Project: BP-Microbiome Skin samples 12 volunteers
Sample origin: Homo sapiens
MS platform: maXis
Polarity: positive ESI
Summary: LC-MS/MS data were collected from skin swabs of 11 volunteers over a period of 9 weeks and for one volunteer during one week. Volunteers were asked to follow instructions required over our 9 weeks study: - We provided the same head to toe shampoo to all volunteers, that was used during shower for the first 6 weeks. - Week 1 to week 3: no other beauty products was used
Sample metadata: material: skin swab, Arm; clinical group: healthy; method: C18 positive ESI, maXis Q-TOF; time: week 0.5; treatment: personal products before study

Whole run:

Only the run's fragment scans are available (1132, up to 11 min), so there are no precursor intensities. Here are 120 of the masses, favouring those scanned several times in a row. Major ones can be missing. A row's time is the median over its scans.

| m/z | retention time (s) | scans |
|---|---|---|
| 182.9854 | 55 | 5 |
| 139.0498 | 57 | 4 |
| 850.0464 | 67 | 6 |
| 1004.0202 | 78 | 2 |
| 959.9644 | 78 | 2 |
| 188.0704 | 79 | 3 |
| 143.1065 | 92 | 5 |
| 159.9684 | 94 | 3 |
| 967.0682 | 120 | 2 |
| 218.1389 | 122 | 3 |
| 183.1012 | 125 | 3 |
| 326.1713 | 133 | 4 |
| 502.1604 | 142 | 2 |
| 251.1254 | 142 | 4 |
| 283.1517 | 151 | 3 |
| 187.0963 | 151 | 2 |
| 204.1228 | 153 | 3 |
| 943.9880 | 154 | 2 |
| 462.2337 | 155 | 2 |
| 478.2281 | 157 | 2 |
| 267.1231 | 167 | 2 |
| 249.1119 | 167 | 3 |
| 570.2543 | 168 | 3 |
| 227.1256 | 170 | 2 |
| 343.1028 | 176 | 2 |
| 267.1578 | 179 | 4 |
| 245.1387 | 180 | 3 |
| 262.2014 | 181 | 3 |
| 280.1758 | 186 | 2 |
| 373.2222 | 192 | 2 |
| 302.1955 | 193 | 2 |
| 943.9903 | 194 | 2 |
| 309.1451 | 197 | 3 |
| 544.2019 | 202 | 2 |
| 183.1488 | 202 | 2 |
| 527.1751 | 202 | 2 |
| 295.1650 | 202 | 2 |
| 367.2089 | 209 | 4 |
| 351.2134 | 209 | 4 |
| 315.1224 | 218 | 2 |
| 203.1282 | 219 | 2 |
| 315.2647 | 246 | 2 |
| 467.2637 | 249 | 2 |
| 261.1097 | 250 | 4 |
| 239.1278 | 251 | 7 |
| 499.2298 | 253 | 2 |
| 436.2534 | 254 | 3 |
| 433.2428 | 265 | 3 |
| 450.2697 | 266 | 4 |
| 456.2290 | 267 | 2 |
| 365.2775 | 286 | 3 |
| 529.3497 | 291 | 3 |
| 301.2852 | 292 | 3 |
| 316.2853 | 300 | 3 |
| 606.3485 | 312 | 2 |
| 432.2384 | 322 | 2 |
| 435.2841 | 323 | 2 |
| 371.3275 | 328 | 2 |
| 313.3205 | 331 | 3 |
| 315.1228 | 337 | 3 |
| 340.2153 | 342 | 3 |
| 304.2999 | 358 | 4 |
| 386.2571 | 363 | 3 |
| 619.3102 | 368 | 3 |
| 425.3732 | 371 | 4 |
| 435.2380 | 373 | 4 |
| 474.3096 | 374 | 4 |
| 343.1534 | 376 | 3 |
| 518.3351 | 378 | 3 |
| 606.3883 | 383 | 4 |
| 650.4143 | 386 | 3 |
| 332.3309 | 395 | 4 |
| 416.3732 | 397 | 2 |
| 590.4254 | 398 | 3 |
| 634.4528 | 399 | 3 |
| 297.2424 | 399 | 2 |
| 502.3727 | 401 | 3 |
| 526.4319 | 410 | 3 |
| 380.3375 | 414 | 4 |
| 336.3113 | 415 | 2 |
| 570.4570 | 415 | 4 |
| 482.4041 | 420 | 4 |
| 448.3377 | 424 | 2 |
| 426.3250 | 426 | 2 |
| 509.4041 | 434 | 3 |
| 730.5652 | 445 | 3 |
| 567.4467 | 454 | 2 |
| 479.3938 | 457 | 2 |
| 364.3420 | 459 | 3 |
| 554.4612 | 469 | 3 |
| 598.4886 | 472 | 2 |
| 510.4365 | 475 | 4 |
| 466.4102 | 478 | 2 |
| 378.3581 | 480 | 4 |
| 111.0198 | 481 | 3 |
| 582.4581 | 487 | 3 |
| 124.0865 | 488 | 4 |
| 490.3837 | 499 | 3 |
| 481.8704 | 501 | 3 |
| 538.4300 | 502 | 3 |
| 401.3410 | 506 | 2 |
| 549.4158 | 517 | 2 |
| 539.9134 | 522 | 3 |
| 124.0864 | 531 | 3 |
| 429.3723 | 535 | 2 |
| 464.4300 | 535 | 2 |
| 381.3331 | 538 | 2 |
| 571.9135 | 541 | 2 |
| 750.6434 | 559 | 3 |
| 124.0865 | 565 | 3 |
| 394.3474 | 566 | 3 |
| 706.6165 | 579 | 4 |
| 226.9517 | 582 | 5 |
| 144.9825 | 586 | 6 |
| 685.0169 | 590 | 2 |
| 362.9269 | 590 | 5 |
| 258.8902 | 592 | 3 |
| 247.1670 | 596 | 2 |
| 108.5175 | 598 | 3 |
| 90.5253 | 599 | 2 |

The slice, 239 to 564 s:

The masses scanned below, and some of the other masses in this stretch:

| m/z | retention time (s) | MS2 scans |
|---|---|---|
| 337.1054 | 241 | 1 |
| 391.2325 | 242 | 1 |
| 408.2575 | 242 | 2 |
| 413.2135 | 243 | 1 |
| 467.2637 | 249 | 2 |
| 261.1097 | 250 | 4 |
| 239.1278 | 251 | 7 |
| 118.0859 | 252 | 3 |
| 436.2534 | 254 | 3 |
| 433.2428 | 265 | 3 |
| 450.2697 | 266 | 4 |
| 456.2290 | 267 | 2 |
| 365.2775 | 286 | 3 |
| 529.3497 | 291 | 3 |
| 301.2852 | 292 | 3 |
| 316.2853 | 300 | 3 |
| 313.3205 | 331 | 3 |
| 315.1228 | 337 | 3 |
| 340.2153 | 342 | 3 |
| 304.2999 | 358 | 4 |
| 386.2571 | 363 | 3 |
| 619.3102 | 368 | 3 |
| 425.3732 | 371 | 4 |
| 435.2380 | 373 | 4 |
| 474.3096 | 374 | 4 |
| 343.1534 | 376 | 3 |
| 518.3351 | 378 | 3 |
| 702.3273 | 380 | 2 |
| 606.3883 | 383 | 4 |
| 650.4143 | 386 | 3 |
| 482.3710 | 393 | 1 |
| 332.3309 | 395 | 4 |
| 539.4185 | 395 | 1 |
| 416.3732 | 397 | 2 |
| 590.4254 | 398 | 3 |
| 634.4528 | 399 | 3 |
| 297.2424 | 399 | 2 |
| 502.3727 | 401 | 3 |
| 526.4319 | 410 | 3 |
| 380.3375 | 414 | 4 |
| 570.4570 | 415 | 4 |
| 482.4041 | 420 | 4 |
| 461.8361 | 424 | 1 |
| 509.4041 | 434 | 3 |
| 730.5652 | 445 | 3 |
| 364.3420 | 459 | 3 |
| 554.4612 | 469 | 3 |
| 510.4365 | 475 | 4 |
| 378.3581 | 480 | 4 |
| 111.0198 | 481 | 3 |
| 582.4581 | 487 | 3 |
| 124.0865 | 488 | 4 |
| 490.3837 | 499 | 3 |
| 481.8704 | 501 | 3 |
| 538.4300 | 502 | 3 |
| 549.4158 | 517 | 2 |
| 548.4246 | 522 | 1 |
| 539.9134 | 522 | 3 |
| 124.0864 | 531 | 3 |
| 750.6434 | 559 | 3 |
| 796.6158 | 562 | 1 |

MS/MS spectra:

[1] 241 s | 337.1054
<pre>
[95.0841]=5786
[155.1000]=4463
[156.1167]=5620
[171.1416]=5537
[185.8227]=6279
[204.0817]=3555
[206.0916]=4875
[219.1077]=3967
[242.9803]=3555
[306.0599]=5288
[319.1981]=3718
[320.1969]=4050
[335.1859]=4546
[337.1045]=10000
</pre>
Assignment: Best ion formula, uncertain: C18H18NaO5+. This ion alone may not settle the call. Some main peaks are unassigned, so the spectrum may be mixed.

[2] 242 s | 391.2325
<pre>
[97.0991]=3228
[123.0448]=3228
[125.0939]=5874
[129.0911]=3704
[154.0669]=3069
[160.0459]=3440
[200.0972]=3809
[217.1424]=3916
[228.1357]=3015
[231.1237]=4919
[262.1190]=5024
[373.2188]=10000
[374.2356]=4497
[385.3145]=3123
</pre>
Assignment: Best ion formula, uncertain: C20H33F2O5+. A better scan would help confirm this. Some main peaks are unassigned, so the spectrum may be mixed.

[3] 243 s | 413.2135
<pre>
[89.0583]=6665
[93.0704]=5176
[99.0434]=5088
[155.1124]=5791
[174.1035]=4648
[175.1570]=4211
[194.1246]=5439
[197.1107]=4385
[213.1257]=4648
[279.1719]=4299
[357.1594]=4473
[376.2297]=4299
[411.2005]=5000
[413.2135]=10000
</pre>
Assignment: Best ion formula, uncertain: C20H32F2NaO5+. This ion alone may not settle the call.

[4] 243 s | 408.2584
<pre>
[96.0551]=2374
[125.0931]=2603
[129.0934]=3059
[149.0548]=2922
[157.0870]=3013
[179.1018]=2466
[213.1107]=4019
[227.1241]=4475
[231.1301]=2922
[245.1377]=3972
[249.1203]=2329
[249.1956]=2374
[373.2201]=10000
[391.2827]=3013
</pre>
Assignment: Losses from the precursor: H2O + NH3 to 373.2201. No confident formula. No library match.

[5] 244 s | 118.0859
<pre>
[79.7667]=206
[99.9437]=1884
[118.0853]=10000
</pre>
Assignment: Best ion formula, uncertain: C5H12NO2+. A better scan would help confirm this.

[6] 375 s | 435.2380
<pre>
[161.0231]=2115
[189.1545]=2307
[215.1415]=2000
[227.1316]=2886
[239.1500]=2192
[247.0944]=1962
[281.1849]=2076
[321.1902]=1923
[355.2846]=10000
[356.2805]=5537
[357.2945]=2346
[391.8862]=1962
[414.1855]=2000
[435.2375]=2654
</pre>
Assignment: Best ion formula, uncertain: C19H40NaO7S+. A better scan would help confirm this.

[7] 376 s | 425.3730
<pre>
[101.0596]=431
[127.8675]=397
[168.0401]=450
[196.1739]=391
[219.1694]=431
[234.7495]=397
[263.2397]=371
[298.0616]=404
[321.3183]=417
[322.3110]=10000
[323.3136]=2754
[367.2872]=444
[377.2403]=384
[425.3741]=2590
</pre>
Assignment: Ion C25H49N2O3+, likely [M+H]+ of C25H48N2O3; structure open. A better scan would help confirm this. Estimated probability 0.77.
Possible structures (probability):
- 21% CCCCCCCCC=CCCCCCCCC(=O)NCCC[N+](C)(C)CC(=O)[O-] as [M+H]+
- 8% CCCCCCCCC=CCCCCCCCC(=O)NCCC[N+](C)(C)CC(=O)O as [M]+
- 71% other
Peak assignments:
- 101.0596 C5H9O2+
- 219.1694 C10H23N2O3+
- 322.3110 C21H40NO+
- 425.3741 C25H49N2O3+ (precursor)

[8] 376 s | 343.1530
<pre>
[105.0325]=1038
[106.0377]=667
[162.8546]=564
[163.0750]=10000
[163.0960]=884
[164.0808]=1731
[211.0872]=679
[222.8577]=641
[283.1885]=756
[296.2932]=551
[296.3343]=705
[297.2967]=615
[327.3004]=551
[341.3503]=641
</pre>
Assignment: [M+H]+ of C20H22O5; probably Di(propylene glycol) dibenzoate, CC(COCC(C)OC(=O)c1ccccc1)OC(=O)c1ccccc1 or a near isomer. A better scan would help confirm this. Estimated probability 0.70.
Possible structures for C20H22O5 [M+H]+ (probability):
- 47% Di(propylene glycol) dibenzoate, CC(COCC(C)OC(=O)c1ccccc1)OC(=O)c1ccccc1
- 5% 2-(2-benzoyloxypropoxy)propyl benzoate, CC(COC(=O)c1ccccc1)OCC(C)OC(=O)c1ccccc1
- 5% 3-(3-benzoyloxypropoxy)propyl benzoate, O=C(OCCCOCCCOC(=O)c1ccccc1)c1ccccc1
- 43% other
Peak assignments:
- 105.0325 C7H5O+
- 163.0750 C10H11O2+
- 163.0960 C7H15O4+

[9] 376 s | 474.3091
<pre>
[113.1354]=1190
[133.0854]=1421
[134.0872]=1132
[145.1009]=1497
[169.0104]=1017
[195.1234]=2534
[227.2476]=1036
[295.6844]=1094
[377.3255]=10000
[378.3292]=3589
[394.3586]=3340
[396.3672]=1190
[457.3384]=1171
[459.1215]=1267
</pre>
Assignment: Ion C21H48NO8S+, likely [M+NH4]+ of C21H44O8S; structure open. Estimated probability 0.75. Likely class: Organic sulfuric acids and derivatives. A better scan would help confirm this.
Possible structures for C21H44O8S [M+NH4]+ (probability):
- 37% CCCCCCCCCCCCCOCCOCCOCCOCCOS(=O)(=O)O
- 63% other
Peak assignments:
- 133.0854 C6H13O3+
- 145.1009 C11H13+
- 195.1234 C8H19O5+
- 377.3255 C21H45O5+ loss of H3NO3S

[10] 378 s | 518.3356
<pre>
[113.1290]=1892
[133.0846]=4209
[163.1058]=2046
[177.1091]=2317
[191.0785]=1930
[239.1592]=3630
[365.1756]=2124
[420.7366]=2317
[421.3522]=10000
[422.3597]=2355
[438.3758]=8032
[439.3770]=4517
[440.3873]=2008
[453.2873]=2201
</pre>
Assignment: Losses from the precursor: SO3 to 438.3758. No confident formula. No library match.

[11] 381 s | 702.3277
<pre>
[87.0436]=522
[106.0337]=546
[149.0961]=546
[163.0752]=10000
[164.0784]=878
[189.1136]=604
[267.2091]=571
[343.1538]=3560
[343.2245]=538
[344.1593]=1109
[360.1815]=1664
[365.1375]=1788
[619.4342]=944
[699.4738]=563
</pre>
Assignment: Elutes with scan 8, and the two masses fit one molecule, C20H22O5, as [M+H]+ there and [2M+NH4]+ here. Going by this scan only: [M+H]+ of C40H47NO10; best candidate, uncertain: Naphthoquinomycin A, COC1=C2NC(=O)C=CC=CC=CC(C)C(O)CC(=O)C(C)=CCC(O)C=CC(C)C(O)C(C)C=C(C)C(=O)c3c(O)c(C)cc(c3C1=O)C2=O. Estimated probability 0.51.
Possible structures for C40H47NO10 [M+H]+ (probability):
- 51% Naphthoquinomycin A, COC1=C2NC(=O)C=CC=CC=CC(C)C(O)CC(=O)C(C)=CCC(O)C=CC(C)C(O)C(C)C=C(C)C(=O)c3c(O)c(C)cc(c3C1=O)C2=O
- 49% other
Peak assignments:
- 87.0436 C4H7O2+
- 149.0961 C10H13O+
- 163.0752 C10H11O2+
- 189.1136 C9H17O4+
- 267.2091 C20H27+
- 343.1538 C20H23O5+
- 343.2245 C22H31O3+
- 360.1815 C20H26NO5+
- 365.1375 C22H21O5+

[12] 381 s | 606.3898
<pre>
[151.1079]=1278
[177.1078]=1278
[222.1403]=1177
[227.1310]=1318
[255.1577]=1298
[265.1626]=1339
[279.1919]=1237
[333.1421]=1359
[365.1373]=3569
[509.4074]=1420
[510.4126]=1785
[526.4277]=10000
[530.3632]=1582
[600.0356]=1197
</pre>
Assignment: Best ion formula, uncertain: C27H60NO11S+. A better scan would help confirm this.

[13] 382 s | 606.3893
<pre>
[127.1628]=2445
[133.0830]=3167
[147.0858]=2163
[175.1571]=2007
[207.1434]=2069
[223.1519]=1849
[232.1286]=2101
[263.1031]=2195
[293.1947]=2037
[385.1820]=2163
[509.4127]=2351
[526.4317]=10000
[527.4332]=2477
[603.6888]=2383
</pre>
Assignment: Best ion formula, uncertain: C27H60NO11S+. A better scan would help confirm this.

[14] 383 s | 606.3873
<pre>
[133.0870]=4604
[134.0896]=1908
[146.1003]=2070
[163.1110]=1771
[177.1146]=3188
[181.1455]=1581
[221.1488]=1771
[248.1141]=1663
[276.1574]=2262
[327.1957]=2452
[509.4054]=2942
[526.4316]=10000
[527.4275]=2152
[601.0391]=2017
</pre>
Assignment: Best ion formula, uncertain: C27H60NO11S+. A better scan would help confirm this.

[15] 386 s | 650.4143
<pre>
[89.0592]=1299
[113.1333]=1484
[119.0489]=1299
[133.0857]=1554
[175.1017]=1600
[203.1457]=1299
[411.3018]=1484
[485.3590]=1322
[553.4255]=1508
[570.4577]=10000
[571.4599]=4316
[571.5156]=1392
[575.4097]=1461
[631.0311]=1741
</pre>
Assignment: Losses from the precursor: SO3 to 570.4577. Low-mass fragments fit 113.1333 C8H17+, 89.0592 C4H9O2+. No confident formula. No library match.

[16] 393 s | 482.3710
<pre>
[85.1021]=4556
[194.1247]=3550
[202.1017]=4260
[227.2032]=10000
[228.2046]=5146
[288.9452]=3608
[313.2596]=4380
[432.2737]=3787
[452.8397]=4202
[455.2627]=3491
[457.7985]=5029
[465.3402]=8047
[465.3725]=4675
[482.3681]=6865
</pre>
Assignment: Best ion formula, uncertain: C24H52NO8+. A better scan would help confirm this. Some main peaks are unassigned, so the spectrum may be mixed.

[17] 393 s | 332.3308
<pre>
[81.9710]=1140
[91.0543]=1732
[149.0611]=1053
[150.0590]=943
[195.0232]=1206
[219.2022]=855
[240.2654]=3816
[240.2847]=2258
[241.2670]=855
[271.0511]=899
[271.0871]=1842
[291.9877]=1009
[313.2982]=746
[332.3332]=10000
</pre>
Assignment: Ion formula C23H42N+; adduct and structure open.

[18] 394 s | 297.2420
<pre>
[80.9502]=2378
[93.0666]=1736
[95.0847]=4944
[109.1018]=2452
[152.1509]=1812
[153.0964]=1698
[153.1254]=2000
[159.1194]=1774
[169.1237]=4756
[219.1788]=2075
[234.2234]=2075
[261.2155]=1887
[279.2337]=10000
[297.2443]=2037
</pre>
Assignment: Best ion formula, uncertain: C18H33O3+.

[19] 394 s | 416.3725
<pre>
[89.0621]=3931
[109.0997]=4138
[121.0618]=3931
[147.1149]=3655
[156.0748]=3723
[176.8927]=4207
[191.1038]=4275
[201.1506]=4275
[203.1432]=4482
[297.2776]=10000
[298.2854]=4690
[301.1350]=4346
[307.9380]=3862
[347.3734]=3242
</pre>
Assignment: Ranked ion formulas (unconfirmed): C24H50NO4+ 0.11. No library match.

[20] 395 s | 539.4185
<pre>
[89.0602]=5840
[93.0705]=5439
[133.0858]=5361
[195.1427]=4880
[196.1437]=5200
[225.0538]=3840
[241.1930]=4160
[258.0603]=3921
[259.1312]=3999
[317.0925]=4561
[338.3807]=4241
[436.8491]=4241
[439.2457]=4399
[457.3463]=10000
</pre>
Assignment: Best ion formula, uncertain: C28H59O9+. A better scan would help confirm this. Some main peaks are unassigned, so the spectrum may be mixed.

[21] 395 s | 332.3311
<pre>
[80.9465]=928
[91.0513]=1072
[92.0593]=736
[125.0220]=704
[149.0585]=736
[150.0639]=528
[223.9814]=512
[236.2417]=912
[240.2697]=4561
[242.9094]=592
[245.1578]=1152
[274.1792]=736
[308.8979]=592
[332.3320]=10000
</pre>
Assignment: Benzyl-dimethyl-tetradecylammonium, CCCCCCCCCCCCCC[N+](C)(C)Cc1ccccc1 or a close isomer (C23H42N, [M]+).

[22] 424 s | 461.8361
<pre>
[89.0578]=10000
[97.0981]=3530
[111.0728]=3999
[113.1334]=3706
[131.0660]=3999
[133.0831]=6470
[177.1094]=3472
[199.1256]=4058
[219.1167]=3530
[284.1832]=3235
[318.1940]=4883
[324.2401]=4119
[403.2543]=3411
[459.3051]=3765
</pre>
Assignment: Low-mass fragments fit 113.1334 C8H17+. No confident formula. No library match.

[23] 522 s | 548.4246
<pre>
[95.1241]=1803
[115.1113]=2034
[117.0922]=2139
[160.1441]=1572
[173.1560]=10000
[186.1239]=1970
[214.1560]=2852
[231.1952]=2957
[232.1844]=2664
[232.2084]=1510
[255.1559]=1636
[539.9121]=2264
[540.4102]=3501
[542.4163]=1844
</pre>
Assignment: Low-mass fragments fit 160.1441 C7H18N3O+, 117.0922 C6H13O2+. No confident formula. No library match.

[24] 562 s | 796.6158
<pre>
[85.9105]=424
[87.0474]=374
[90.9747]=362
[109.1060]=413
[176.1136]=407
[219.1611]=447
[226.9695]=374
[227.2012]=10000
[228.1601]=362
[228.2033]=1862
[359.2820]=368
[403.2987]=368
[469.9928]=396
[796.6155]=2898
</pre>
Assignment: Best ion formula, uncertain: C42H86NO12+. The call may need more than this one scan. Estimated probability 0.66.
Possible structures for C42H82O12 [M+NH4]+ (probability):
- 41% CCCCCCCCCCCC(=O)OCCOCCOCCOCCOCCOCCOCCOCCOCCOC(=O)CCCCCCCCCCC
- 59% other
Peak assignments:
- 227.2012 C14H27O2+
- 796.6155 C42H86NO12+ (precursor)

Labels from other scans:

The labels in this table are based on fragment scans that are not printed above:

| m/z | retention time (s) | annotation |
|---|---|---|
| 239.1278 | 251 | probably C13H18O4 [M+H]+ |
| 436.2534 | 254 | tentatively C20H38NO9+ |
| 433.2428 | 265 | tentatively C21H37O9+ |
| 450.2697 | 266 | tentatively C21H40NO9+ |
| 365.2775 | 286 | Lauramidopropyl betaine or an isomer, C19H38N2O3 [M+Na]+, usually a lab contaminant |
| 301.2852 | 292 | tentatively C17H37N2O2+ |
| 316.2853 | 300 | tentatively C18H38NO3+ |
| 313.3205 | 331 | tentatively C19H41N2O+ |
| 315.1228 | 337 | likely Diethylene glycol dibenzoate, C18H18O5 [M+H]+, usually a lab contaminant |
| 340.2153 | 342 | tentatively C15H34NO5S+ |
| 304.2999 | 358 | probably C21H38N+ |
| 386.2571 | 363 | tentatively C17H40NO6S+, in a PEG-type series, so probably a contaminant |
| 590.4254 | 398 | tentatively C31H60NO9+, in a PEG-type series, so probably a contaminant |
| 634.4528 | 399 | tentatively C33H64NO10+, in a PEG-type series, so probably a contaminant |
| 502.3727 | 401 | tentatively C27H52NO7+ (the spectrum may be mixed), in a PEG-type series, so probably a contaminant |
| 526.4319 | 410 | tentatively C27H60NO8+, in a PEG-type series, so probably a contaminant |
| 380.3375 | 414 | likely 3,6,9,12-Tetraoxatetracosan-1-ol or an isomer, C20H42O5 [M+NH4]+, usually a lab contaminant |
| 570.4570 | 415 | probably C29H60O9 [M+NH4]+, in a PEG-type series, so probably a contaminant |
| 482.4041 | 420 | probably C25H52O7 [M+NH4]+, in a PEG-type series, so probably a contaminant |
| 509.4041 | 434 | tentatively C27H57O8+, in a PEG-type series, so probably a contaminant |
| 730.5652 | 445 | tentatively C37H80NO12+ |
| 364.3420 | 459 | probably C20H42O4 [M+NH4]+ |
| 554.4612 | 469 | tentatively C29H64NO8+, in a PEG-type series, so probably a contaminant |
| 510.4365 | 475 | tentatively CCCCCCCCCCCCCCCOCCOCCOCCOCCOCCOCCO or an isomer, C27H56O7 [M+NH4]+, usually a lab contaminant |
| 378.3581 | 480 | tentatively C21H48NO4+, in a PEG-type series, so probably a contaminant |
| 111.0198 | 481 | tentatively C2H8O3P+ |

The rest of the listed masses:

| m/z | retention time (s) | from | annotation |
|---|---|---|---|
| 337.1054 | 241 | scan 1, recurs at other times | tentatively C18H18NaO5+ (the spectrum may be mixed) (perhaps background, or a peak's tail) |
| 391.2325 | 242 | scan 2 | tentatively C20H33F2O5+ (the spectrum may be mixed) |
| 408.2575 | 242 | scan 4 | unlabelled |
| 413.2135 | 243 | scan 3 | tentatively C20H32F2NaO5+ |
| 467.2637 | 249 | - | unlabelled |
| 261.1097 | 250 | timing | probably [M+Na]+ of the molecule that gives 239.1278 (C13H18O4) |
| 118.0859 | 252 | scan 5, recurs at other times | tentatively C5H12NO2+ (perhaps background, or a peak's tail) |
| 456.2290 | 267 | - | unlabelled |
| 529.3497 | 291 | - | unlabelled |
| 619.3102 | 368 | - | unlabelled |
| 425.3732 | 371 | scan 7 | probably C25H48N2O3 [M+H]+ |
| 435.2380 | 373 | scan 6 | tentatively C19H40NaO7S+ |
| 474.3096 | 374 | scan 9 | probably C21H44O8S [M+NH4]+, in a PEG-type series, so probably a contaminant |
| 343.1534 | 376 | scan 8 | likely Di(propylene glycol) dibenzoate or an isomer, C20H22O5 [M+H]+, usually a lab contaminant |
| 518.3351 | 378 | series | likely a PEG-type polymer or detergent, one of a series 44.026 Da apart in neutral mass |
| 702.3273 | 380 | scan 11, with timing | tentatively Naphthoquinomycin A, C40H47NO10 [M+H]+, though it may just be [2M+NH4]+ of the molecule that gives 343.1534 (likely Di(propylene glycol) dibenzoate or an isomer), usually a lab contaminant |
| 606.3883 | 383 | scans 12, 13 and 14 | tentatively C27H60NO11S+, in a PEG-type series, so probably a contaminant |
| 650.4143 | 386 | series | likely a PEG-type polymer or detergent, one of a series 44.026 Da apart in neutral mass |
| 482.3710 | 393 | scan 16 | tentatively C24H52NO8+ (the spectrum may be mixed) |
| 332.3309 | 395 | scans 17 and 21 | likely Benzyl-dimethyl-tetradecylammonium or an isomer, C23H42N [M]+, usually a lab contaminant |
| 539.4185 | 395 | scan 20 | tentatively C28H59O9+ (the spectrum may be mixed), in a PEG-type series, so probably a contaminant |
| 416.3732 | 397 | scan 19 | unlabelled |
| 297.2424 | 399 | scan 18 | tentatively C18H33O3+ |
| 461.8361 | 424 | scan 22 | unlabelled |
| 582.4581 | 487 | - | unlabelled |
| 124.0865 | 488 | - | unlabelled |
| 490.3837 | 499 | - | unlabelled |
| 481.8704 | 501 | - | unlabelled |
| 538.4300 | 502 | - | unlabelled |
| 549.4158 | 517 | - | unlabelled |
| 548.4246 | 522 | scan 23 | unlabelled |
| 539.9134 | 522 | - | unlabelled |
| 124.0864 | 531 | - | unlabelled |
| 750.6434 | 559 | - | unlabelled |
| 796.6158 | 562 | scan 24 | tentatively C42H86NO12+ |

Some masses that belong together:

- At 251 s, 2 masses probably come from one molecule, C13H18O4: 239.1278 [M+H]+ and 261.1097 [M+Na]+.